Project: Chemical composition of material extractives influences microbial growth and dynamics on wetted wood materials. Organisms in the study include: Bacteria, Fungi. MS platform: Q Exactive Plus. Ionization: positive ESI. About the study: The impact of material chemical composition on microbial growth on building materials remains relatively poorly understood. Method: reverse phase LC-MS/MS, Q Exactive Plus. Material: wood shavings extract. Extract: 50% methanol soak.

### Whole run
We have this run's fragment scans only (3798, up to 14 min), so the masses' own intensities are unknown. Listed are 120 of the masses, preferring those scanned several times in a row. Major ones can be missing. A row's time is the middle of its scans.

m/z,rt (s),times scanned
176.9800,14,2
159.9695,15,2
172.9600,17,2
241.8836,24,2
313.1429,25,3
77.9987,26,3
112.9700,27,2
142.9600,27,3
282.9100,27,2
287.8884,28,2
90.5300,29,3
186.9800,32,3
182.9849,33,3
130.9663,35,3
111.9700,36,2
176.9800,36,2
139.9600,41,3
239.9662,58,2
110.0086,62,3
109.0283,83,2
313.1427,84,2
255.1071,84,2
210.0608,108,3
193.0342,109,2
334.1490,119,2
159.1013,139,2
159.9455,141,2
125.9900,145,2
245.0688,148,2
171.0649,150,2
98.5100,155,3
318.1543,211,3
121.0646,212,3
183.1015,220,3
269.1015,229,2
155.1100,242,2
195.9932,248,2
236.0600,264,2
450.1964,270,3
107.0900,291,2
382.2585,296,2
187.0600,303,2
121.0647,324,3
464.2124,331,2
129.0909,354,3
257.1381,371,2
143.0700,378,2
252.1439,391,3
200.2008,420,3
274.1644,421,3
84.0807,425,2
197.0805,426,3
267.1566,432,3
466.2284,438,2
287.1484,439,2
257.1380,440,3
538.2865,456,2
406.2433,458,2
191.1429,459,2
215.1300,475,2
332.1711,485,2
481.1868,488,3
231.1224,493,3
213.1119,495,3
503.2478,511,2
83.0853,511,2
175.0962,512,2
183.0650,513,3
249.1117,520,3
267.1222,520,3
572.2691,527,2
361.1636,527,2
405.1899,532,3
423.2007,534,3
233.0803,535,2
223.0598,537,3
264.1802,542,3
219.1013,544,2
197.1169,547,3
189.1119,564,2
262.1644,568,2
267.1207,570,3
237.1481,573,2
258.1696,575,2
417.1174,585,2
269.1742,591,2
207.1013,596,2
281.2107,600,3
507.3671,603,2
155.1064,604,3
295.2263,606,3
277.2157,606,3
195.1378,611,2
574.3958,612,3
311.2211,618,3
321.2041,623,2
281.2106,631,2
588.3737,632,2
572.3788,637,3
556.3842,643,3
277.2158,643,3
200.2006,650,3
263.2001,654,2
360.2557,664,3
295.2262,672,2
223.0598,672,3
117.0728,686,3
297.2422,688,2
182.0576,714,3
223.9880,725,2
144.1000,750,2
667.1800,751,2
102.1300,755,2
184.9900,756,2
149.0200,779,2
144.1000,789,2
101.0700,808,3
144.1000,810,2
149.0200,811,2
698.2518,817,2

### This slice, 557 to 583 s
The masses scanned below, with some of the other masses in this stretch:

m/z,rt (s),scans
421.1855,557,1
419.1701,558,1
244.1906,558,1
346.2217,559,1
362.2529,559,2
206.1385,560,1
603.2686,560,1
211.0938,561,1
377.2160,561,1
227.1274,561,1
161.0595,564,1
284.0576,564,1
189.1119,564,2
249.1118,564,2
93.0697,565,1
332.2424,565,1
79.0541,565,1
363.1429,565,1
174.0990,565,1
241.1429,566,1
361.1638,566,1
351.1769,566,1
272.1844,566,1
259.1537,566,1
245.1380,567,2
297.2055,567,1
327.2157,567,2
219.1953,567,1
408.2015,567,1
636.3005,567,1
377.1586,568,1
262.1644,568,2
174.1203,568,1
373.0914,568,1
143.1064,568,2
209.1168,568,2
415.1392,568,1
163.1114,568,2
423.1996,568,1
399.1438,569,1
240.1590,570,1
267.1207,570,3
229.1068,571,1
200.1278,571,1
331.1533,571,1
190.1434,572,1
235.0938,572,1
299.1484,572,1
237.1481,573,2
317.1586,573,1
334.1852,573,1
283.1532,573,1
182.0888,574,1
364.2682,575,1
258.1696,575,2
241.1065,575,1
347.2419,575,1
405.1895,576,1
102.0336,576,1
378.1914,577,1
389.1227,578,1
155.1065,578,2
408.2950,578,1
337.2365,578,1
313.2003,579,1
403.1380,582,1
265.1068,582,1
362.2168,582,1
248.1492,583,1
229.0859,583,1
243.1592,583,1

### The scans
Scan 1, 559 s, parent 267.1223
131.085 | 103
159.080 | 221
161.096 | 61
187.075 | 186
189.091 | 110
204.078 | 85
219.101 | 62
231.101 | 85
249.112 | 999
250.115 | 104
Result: Likely formula C14H18O5 ([M+H]+, ion C14H19O5+). Confidence 0.94.
Fragment ions: 249.112: C14H17O4+ | 231.101: C14H15O3+ | 219.101: C13H15O3+ | 189.091: C12H13O2+ | 187.075: C12H11O2+ | 161.096: C11H13O+ | 159.080: C11H11O+ | 131.085: C10H11+

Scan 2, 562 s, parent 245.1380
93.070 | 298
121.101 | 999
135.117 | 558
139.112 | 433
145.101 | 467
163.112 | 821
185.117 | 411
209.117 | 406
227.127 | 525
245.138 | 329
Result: Ion formula C12H21O5+; adduct and structure open. Confidence 1.00.
Fragment ions: 245.138: precursor | 227.127: C12H19O4+ | 209.117: C12H17O3+ | 185.117: C10H17O3+ | 163.112: C11H15O+ | 145.101: C11H13+ | 139.112: C9H15O+ | 135.117: C10H15+ | 121.101: C9H13+ | 93.070: C7H9+

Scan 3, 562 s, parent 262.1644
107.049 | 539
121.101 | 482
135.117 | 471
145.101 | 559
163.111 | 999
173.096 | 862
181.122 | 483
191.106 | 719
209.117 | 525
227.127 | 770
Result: Likely formula C12H20O5 ([M+NH4]+, ion C12H24NO5+). Confidence 0.96.
Fragment ions: 227.127: C12H19O4+ | 209.117: C12H17O3+ | 191.106: C12H15O2+ | 181.122: C11H17O2+ | 173.096: C12H13O+ | 163.111: C11H15O+ | 145.101: C11H13+ | 135.117: C10H15+ | 121.101: C9H13+ | 107.049: C7H7O+

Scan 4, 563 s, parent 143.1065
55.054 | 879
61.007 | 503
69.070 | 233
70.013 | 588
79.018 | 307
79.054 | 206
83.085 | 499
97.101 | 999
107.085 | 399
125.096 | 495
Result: Likely formula C8H14O2 ([M+H]+, ion C8H15O2+). Confidence 0.93.
Candidates for C8H14O2 [M+H]+, with the chance of each: 0.06 Cyclohexyl acetate, CC(=O)OC1CCCCC1 | 0.04 CCCC1CCCC(=O)O1 | 0.90 none of these
Fragment ions: 125.096: C8H13O+ | 107.085: C8H11+ | 97.101: C7H13+ | 83.085: C6H11+ | 79.054: C6H7+ | 69.070: C5H9+ | 55.054: C4H7+

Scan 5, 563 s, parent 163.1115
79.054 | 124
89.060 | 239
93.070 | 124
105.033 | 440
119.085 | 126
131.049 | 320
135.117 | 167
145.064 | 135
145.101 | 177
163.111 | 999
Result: Ion formula C11H15O+; adduct and structure open. Confidence 1.00.
Fragment ions: 163.111: precursor | 145.101: C11H13+ | 135.117: C10H15+ | 119.085: C9H11+ | 105.033: C7H5O+ | 93.070: C7H9+ | 79.054: C6H7+

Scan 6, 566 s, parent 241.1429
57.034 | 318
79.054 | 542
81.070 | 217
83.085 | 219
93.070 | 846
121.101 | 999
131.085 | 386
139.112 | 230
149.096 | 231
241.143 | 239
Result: Ion formula C13H21O4+; adduct and structure open. Confidence 0.99.
Fragment ions: 241.143: precursor | 149.096: C10H13O+ | 139.112: C9H15O+ | 131.085: C10H11+ | 121.101: C9H13+ | 93.070: C7H9+ | 83.085: C6H11+ | 81.070: C6H9+ | 79.054: C6H7+ | 57.034: C3H5O+

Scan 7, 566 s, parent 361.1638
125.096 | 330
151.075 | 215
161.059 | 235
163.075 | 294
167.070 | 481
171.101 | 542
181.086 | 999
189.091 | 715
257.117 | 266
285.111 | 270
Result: Ion formula C20H25O6+; adduct and structure open. Confidence 1.00.
Fragment ions: 285.111: C17H17O4+ | 257.117: C16H17O3+ | 189.091: C12H13O2+ | 181.086: C10H13O3+ | 171.101: C9H15O3+ | 167.070: C9H11O3+ | 163.075: C10H11O2+ | 161.059: C10H9O2+ | 151.075: C9H11O2+ | 125.096: C8H13O+

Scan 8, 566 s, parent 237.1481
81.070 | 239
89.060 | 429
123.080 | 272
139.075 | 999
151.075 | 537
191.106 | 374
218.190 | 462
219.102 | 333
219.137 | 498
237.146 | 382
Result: Ion formula C14H21O3+; adduct and structure open. Confidence 1.00.
Fragment ions: 237.146: precursor | 219.137: C14H19O2+ | 191.106: C12H15O2+ | 151.075: C9H11O2+ | 139.075: C8H11O2+ | 123.080: C8H11O+ | 81.070: C6H9+

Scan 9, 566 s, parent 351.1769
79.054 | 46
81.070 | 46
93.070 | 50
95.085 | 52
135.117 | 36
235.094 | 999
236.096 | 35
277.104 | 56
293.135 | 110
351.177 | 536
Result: Tentative composition C17H28NaO6+. The call may need more than this one scan. Confidence 0.61.
Fragment ions: 351.177: precursor | 293.135: C14H22NaO5+ | 277.104: C13H18NaO5+ | 235.094: C11H16NaO4+ | 95.085: C7H11+ | 93.070: C7H9+ | 81.070: C6H9+ | 79.054: C6H7+

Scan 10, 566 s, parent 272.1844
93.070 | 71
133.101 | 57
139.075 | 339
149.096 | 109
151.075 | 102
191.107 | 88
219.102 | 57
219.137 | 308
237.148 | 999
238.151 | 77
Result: Likely formula C14H22O4 ([M+NH4]+, ion C14H26NO4+). Confidence 0.95.
Candidates for C14H22O4 [M+NH4]+, with the chance of each: 0.15 tetradecane-2,5,8,11-tetrone, CCCC(=O)CCC(=O)CCC(=O)CCC(C)=O | 0.85 none of these
Fragment ions: 237.148: C14H21O3+ | 219.137: C14H19O2+ | 191.107: C12H15O2+ | 149.096: C10H13O+ | 139.075: C8H11O2+ | 133.101: C10H13+ | 93.070: C7H9+

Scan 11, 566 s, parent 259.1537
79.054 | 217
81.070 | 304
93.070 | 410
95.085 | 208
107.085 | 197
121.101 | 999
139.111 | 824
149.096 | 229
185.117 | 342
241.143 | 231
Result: Level 3: related to the [M+H]+ ion of 10-Methoxy-10-oxodecanoic acid, COC(=O)CCCCCCCCC(=O)O, with +C2H2O (+42.0106 Da). Likely C13H22O5, observed as [M+H]+. The link is tentative.
Fragment ions: 185.117: C10H17O3+ | 149.096: C10H13O+ | 139.111: C9H15O+ | 121.101: C9H13+ | 107.085: C8H11+ | 95.085: C7H11+ | 93.070: C7H9+ | 81.070: C6H9+ | 79.054: C6H7+

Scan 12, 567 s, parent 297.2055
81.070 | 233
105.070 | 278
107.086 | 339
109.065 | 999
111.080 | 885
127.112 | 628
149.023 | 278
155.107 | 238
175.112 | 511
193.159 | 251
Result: Tentative composition C17H29O4+. Confidence 0.81.
Fragment ions: 193.159: C13H21O+ | 155.107: C9H15O2+ | 127.112: C8H15O+ | 111.080: C7H11O+ | 109.065: C7H9O+ | 107.086: C8H11+ | 105.070: C8H9+ | 81.070: C6H9+

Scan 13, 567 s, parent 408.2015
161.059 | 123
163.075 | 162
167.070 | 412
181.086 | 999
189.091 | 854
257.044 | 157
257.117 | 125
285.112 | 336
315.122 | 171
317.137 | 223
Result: Likely formula C21H26O7 ([M+NH4]+, ion C21H30NO7+). Confidence 0.97.
Fragment ions: 317.137: C18H21O5+ | 315.122: C18H19O5+ | 257.117: C16H17O3+ | 189.091: C12H13O2+ | 181.086: C10H13O3+ | 167.070: C9H11O3+ | 163.075: C10H11O2+ | 161.059: C10H9O2+

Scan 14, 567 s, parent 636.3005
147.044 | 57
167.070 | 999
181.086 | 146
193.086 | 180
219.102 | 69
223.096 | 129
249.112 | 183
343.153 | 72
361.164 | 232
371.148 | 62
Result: Likely formula C32H42O12 ([M+NH4]+, ion C32H46NO12+). Confidence 0.95.
Candidates for C32H42O12 [M+NH4]+, with the chance of each: 0.10 COc1cc(C(O)C(CO)Oc2c(OC)cc(CC(CO)C(CO)Cc3cc(OC)c(O)c(OC)c3)cc2OC)ccc1O (in silico) | 0.90 none of these
Fragment ions: 371.148: C21H23O6+ | 361.164: C20H25O6+ | 343.153: C20H23O5+ | 249.112: C14H17O4+ | 223.096: C12H15O4+ | 219.102: C13H15O3+ | 193.086: C11H13O3+ | 181.086: C10H13O3+ | 167.070: C9H11O3+ | 147.044: C9H7O2+

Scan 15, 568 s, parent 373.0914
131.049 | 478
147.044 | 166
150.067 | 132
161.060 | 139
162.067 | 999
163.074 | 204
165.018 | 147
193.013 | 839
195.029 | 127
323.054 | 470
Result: Likely formula C19H16O8 ([M+H]+, ion C19H17O8+). Confidence 0.96. Likely class: Coumarinolignans.
Fragment ions: 323.054: C18H11O6+ | 195.029: C9H7O5+ | 193.013: C9H5O5+ | 165.018: C8H5O4+ | 163.074: C10H11O2+ | 162.067: C10H10O2+• | 161.060: C10H9O2+ | 150.067: C9H10O2+• | 147.044: C9H7O2+ | 131.049: C9H7O+

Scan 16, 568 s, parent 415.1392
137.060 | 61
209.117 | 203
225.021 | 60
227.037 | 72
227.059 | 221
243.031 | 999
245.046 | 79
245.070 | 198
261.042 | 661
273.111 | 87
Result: Candidate ion formulas, none certain: C23H19N4O4+ 0.27. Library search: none.

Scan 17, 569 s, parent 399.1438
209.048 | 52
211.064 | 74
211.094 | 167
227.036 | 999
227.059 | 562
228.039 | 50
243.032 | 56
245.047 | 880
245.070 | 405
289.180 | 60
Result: No formula scored well. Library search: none.

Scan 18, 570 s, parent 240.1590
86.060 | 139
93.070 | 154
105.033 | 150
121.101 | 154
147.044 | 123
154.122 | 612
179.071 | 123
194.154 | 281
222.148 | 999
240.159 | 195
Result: Ion formula C13H22NO3+; adduct and structure open. Confidence 1.00.
Fragment ions: 240.159: precursor | 222.148: C13H20NO2+ | 194.154: C12H20NO+ | 154.122: C9H16NO+ | 121.101: C9H13+ | 105.033: C7H5O+ | 93.070: C7H9+ | 86.060: C4H8NO+

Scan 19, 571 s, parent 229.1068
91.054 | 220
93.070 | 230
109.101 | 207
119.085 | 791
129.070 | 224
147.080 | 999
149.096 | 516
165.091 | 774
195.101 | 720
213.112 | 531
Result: Tentatively the lipid FA 11:3;O3 (C11H16O5, [M+H]+). Confidence 0.50.
Fragment ions: 165.091: C10H13O2+ | 149.096: C10H13O+ | 147.080: C10H11O+ | 129.070: C10H9+ | 119.085: C9H11+ | 109.101: C8H13+ | 93.070: C7H9+ | 91.054: C7H7+

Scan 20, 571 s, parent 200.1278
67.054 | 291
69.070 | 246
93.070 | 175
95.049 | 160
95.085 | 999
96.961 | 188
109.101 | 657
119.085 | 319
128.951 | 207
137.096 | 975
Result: Ion formula C10H18NO3+; adduct and structure open. Confidence 1.00.
Fragment ions: 137.096: C9H13O+ | 119.085: C9H11+ | 109.101: C8H13+ | 95.085: C7H11+ | 95.049: C6H7O+ | 93.070: C7H9+ | 69.070: C5H9+ | 67.054: C5H7+

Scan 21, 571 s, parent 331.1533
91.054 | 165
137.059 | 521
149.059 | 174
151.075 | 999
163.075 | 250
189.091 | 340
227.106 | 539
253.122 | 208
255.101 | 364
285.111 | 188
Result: Likely formula C19H22O5 ([M+H]+, ion C19H23O5+). Confidence 0.94.
Fragment ions: 285.111: C17H17O4+ | 255.101: C16H15O3+ | 253.122: C17H17O2+ | 227.106: C15H15O2+ | 189.091: C12H13O2+ | 163.075: C10H11O2+ | 151.075: C9H11O2+ | 149.059: C9H9O2+ | 137.059: C8H9O2+ | 91.054: C7H7+

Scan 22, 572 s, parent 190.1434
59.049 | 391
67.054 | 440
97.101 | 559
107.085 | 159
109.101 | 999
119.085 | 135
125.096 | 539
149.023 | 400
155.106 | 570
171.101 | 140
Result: Likely formula C9H16O3 ([M+NH4]+, ion C9H20NO3+). Confidence 0.98.
Fragment ions: 155.106: C9H15O2+ | 125.096: C8H13O+ | 119.085: C9H11+ | 109.101: C8H13+ | 107.085: C8H11+ | 97.101: C7H13+ | 67.054: C5H7+ | 59.049: C3H7O+

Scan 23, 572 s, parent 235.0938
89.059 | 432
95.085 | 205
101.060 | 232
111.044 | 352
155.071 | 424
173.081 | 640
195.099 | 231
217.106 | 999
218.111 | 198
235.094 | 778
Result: Ion formula C11H16NaO4+; adduct and structure open. This ion alone may not settle the call. Confidence 0.97.
Fragment ions: 235.094: precursor | 173.081: C8H13O4+ | 155.071: C8H11O3+ | 111.044: C6H7O2+ | 101.060: C5H9O2+ | 95.085: C7H11+ | 89.059: C4H9O2+

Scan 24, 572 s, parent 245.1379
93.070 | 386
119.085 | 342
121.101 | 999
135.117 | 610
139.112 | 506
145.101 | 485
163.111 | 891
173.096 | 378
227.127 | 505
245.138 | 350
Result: Appears at about the same time as scan 3, and together they fit one molecule, C12H20O5, as [M+NH4]+ there and [M+H]+ here. The ion is then C12H21O5+.
Candidates for C12H20O5 [M+H]+, with the chance of each: 0.06 Pandangolide 1a, CC1CCCCCC(O)C(=O)C(O)CC(=O)O1 | 0.05 6-[5-(carboxymethyl)oxolan-2-yl]hexanoic acid, O=C(O)CCCCCC1CCC(CC(=O)O)O1 | 0.03 O=C(O)CCCCCCCC1OC(=O)CC1O | 0.86 none of these
Fragment ions: 245.138: precursor | 227.127: C12H19O4+ | 173.096: C12H13O+ | 163.111: C11H15O+ | 145.101: C11H13+ | 139.112: C9H15O+ | 135.117: C10H15+ | 121.101: C9H13+ | 119.085: C9H11+ | 93.070: C7H9+

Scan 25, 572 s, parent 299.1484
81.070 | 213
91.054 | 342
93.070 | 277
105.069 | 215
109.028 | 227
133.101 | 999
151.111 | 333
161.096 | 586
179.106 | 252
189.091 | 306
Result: Ion formula C15H23O6+; adduct and structure open. This ion alone may not settle the call. Confidence 0.97.
Fragment ions: 189.091: C12H13O2+ | 179.106: C11H15O2+ | 161.096: C11H13O+ | 151.111: C10H15O+ | 133.101: C10H13+ | 109.028: C6H5O2+ | 105.069: C8H9+ | 93.070: C7H9+ | 91.054: C7H7+ | 81.070: C6H9+

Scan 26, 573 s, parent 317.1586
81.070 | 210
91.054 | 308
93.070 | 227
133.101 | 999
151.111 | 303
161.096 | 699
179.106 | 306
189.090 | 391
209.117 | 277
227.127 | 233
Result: Tentatively the lipid MG 12:3;O3 (C15H24O7, [M+H]+). Confidence 0.59.
Fragment ions: 227.127: C12H19O4+ | 209.117: C12H17O3+ | 189.090: C12H13O2+ | 179.106: C11H15O2+ | 161.096: C11H13O+ | 151.111: C10H15O+ | 133.101: C10H13+ | 93.070: C7H9+ | 91.054: C7H7+ | 81.070: C6H9+

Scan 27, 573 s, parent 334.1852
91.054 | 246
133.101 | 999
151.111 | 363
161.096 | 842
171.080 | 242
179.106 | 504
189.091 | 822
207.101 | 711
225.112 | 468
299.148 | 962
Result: Comes out with scan 26, and the two masses fit one molecule, C15H24O7, as [M+H]+ there and [M+NH4]+ here. Tentatively the lipid MG 12:3;O3 (C15H24O7, [M+NH4]+). Confidence 0.77.
Fragment ions: 299.148: C15H23O6+ | 225.112: C12H17O4+ | 207.101: C12H15O3+ | 189.091: C12H13O2+ | 179.106: C11H15O2+ | 171.080: C12H11O+ | 161.096: C11H13O+ | 151.111: C10H15O+ | 133.101: C10H13+ | 91.054: C7H7+

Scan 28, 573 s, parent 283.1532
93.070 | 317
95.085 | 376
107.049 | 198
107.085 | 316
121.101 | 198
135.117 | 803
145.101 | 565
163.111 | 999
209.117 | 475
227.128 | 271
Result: Likely formula C15H22O5 ([M+H]+, ion C15H23O5+). Confidence 0.79.
Fragment ions: 227.128: C12H19O4+ | 209.117: C12H17O3+ | 163.111: C11H15O+ | 145.101: C11H13+ | 135.117: C10H15+ | 121.101: C9H13+ | 107.085: C8H11+ | 107.049: C7H7O+ | 95.085: C7H11+ | 93.070: C7H9+

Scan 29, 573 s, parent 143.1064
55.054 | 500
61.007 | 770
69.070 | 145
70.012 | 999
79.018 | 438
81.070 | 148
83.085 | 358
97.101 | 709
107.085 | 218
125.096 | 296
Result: Likely formula C8H14O2 ([M+H]+, ion C8H15O2+). Confidence 0.94.
Candidates for C8H14O2 [M+H]+, with the chance of each: 0.06 Cyclohexyl acetate, CC(=O)OC1CCCCC1 | 0.04 CCCC1CCCC(=O)O1 | 0.90 none of these
Fragment ions: 125.096: C8H13O+ | 107.085: C8H11+ | 97.101: C7H13+ | 83.085: C6H11+ | 81.070: C6H9+ | 69.070: C5H9+ | 55.054: C4H7+

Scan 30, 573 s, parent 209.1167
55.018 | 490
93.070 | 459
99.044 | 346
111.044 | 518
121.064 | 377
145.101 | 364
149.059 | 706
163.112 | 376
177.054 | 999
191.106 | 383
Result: Appears at about the same time as scan 3, and together they fit one molecule, C12H20O5, as [M+NH4]+ there and [M+H-2H2O]+ here. The ion is then C12H17O3+.
Fragment ions: 191.106: C12H15O2+ | 163.112: C11H15O+ | 149.059: C9H9O2+ | 145.101: C11H13+ | 121.064: C8H9O+ | 111.044: C6H7O2+ | 99.044: C5H7O2+ | 93.070: C7H9+ | 55.018: C3H3O+

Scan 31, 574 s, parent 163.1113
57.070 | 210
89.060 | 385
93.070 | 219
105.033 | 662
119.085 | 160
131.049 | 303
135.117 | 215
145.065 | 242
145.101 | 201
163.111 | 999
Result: Ion formula C11H15O+; adduct and structure open. Confidence 1.00.
Fragment ions: 163.111: precursor | 145.101: C11H13+ | 135.117: C10H15+ | 119.085: C9H11+ | 105.033: C7H5O+ | 93.070: C7H9+ | 57.070: C4H9+

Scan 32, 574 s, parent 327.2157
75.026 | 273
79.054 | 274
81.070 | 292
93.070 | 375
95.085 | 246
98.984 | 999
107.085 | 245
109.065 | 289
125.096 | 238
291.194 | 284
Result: Tentative composition C18H31O5+. Confidence 0.88.
Fragment ions: 291.194: C18H27O3+ | 125.096: C8H13O+ | 109.065: C7H9O+ | 107.085: C8H11+ | 95.085: C7H11+ | 93.070: C7H9+ | 81.070: C6H9+ | 79.054: C6H7+

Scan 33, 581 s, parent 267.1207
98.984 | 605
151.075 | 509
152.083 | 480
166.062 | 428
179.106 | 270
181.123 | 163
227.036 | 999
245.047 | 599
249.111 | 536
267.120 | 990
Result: This mass peaks at the same time as that of scan 3, and together they fit one molecule, C12H20O5, as [M+NH4]+ there and [M+Na]+ here. That would make the ion C12H20NaO5+.
Fragment ions: 267.120: precursor | 181.123: C11H17O2+ | 179.106: C11H15O2+ | 166.062: C9H10O3+• | 152.083: C9H12O2+• | 151.075: C9H11O2+

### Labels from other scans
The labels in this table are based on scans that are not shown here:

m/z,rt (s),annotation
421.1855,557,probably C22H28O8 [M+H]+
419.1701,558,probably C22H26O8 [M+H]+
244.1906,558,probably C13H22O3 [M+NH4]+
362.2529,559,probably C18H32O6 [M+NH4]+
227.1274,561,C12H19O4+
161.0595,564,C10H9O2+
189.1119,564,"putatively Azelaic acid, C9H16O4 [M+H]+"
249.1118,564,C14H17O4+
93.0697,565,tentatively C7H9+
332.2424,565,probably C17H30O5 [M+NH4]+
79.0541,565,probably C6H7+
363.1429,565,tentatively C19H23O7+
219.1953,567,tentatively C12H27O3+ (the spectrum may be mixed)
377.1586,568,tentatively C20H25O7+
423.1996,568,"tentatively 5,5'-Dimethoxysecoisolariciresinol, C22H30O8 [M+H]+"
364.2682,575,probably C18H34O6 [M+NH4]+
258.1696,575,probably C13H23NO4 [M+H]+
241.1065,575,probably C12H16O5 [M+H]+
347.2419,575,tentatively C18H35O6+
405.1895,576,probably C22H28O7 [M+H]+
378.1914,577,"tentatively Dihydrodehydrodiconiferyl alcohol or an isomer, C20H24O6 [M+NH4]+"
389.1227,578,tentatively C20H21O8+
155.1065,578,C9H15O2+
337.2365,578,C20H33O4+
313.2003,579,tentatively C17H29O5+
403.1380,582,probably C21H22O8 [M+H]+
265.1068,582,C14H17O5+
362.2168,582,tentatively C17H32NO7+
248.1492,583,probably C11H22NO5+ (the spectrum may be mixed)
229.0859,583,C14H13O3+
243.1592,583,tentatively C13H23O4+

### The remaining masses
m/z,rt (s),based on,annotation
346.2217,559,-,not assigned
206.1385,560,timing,probably [M+NH4]+ of the molecule that gives 189.1119 (putatively Azelaic acid)
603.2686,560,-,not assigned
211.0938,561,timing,probably [M+Na]+ of the molecule that gives 189.1119 (putatively Azelaic acid)
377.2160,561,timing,probably [2M+H]+ of the molecule that gives 189.1119 (putatively Azelaic acid)
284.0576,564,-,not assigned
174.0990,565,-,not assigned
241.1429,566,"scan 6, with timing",probably [M+H-H2O]+ of the molecule that gives 259.1537 (C13H22O5)
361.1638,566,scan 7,C20H25O6+
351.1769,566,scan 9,tentatively C17H28NaO6+
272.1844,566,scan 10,probably C14H22O4 [M+NH4]+
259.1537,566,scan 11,probably C13H22O5 [M+H]+
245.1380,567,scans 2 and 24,probably C12H20O5 [M+H]+
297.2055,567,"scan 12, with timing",probably [M+H-H2O]+ of the molecule that gives 332.2424 (C17H30O5)
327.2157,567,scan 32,tentatively C18H31O5+
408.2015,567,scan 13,probably C21H26O7 [M+NH4]+
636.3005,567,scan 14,probably C32H42O12 [M+NH4]+
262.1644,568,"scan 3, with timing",probably [M+NH4]+ of the molecule that gives 245.1380 (C12H20O5)
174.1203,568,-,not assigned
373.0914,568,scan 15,probably C19H16O8 [M+H]+
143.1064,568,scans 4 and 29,probably C8H14O2 [M+H]+
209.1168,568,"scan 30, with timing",probably [M+H-2H2O]+ of the molecule that gives 245.1380 (C12H20O5)
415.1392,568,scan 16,not assigned
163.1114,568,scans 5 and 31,C11H15O+
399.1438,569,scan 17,not assigned
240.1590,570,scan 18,C13H22NO3+
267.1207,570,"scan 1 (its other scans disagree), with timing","probably C14H18O5 [M+H]+, though it may just be [M+Na]+ of the molecule that gives 245.1380 (C12H20O5)"
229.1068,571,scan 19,"tentatively FA 11:3;O3, C11H16O5 [M+H]+"
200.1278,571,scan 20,C10H18NO3+
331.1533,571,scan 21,probably C19H22O5 [M+H]+
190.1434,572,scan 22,probably C9H16O3 [M+NH4]+
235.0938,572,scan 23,probably C11H16NaO4+
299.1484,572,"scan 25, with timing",probably [M+H-H2O]+ of the molecule that gives 317.1586 (tentatively MG 12:3;O3)
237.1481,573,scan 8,C14H21O3+
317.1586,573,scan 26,"tentatively MG 12:3;O3, C15H24O7 [M+H]+"
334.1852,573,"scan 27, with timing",probably [M+NH4]+ of the molecule that gives 317.1586 (tentatively MG 12:3;O3)
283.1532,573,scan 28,probably C15H22O5 [M+H]+
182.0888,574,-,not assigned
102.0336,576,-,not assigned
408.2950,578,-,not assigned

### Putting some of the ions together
- At 564 s, 4 masses probably come from one molecule, putatively Azelaic acid (C9H16O4): 189.1119 [M+H]+, 211.0938 [M+Na]+, 206.1385 [M+NH4]+ and 377.2160 [2M+H]+.
- At 565 s, 2 masses probably come from one molecule, C17H30O5: 332.2424 [M+NH4]+ and 297.2055 [M+H-H2O]+.
- At 566 s, 2 masses probably come from one molecule, C13H22O5: 259.1537 [M+H]+ and 241.1429 [M+H-H2O]+.
- At 567 s, 3 masses probably come from one molecule, C12H20O5: 245.1380 [M+H]+, 262.1644 [M+NH4]+ and 209.1168 [M+H-2H2O]+.
- At 573 s, 3 masses probably come from one molecule, tentatively MG 12:3;O3 (C15H24O7): 317.1586 [M+H]+, 334.1852 [M+NH4]+ and 299.1484 [M+H-H2O]+.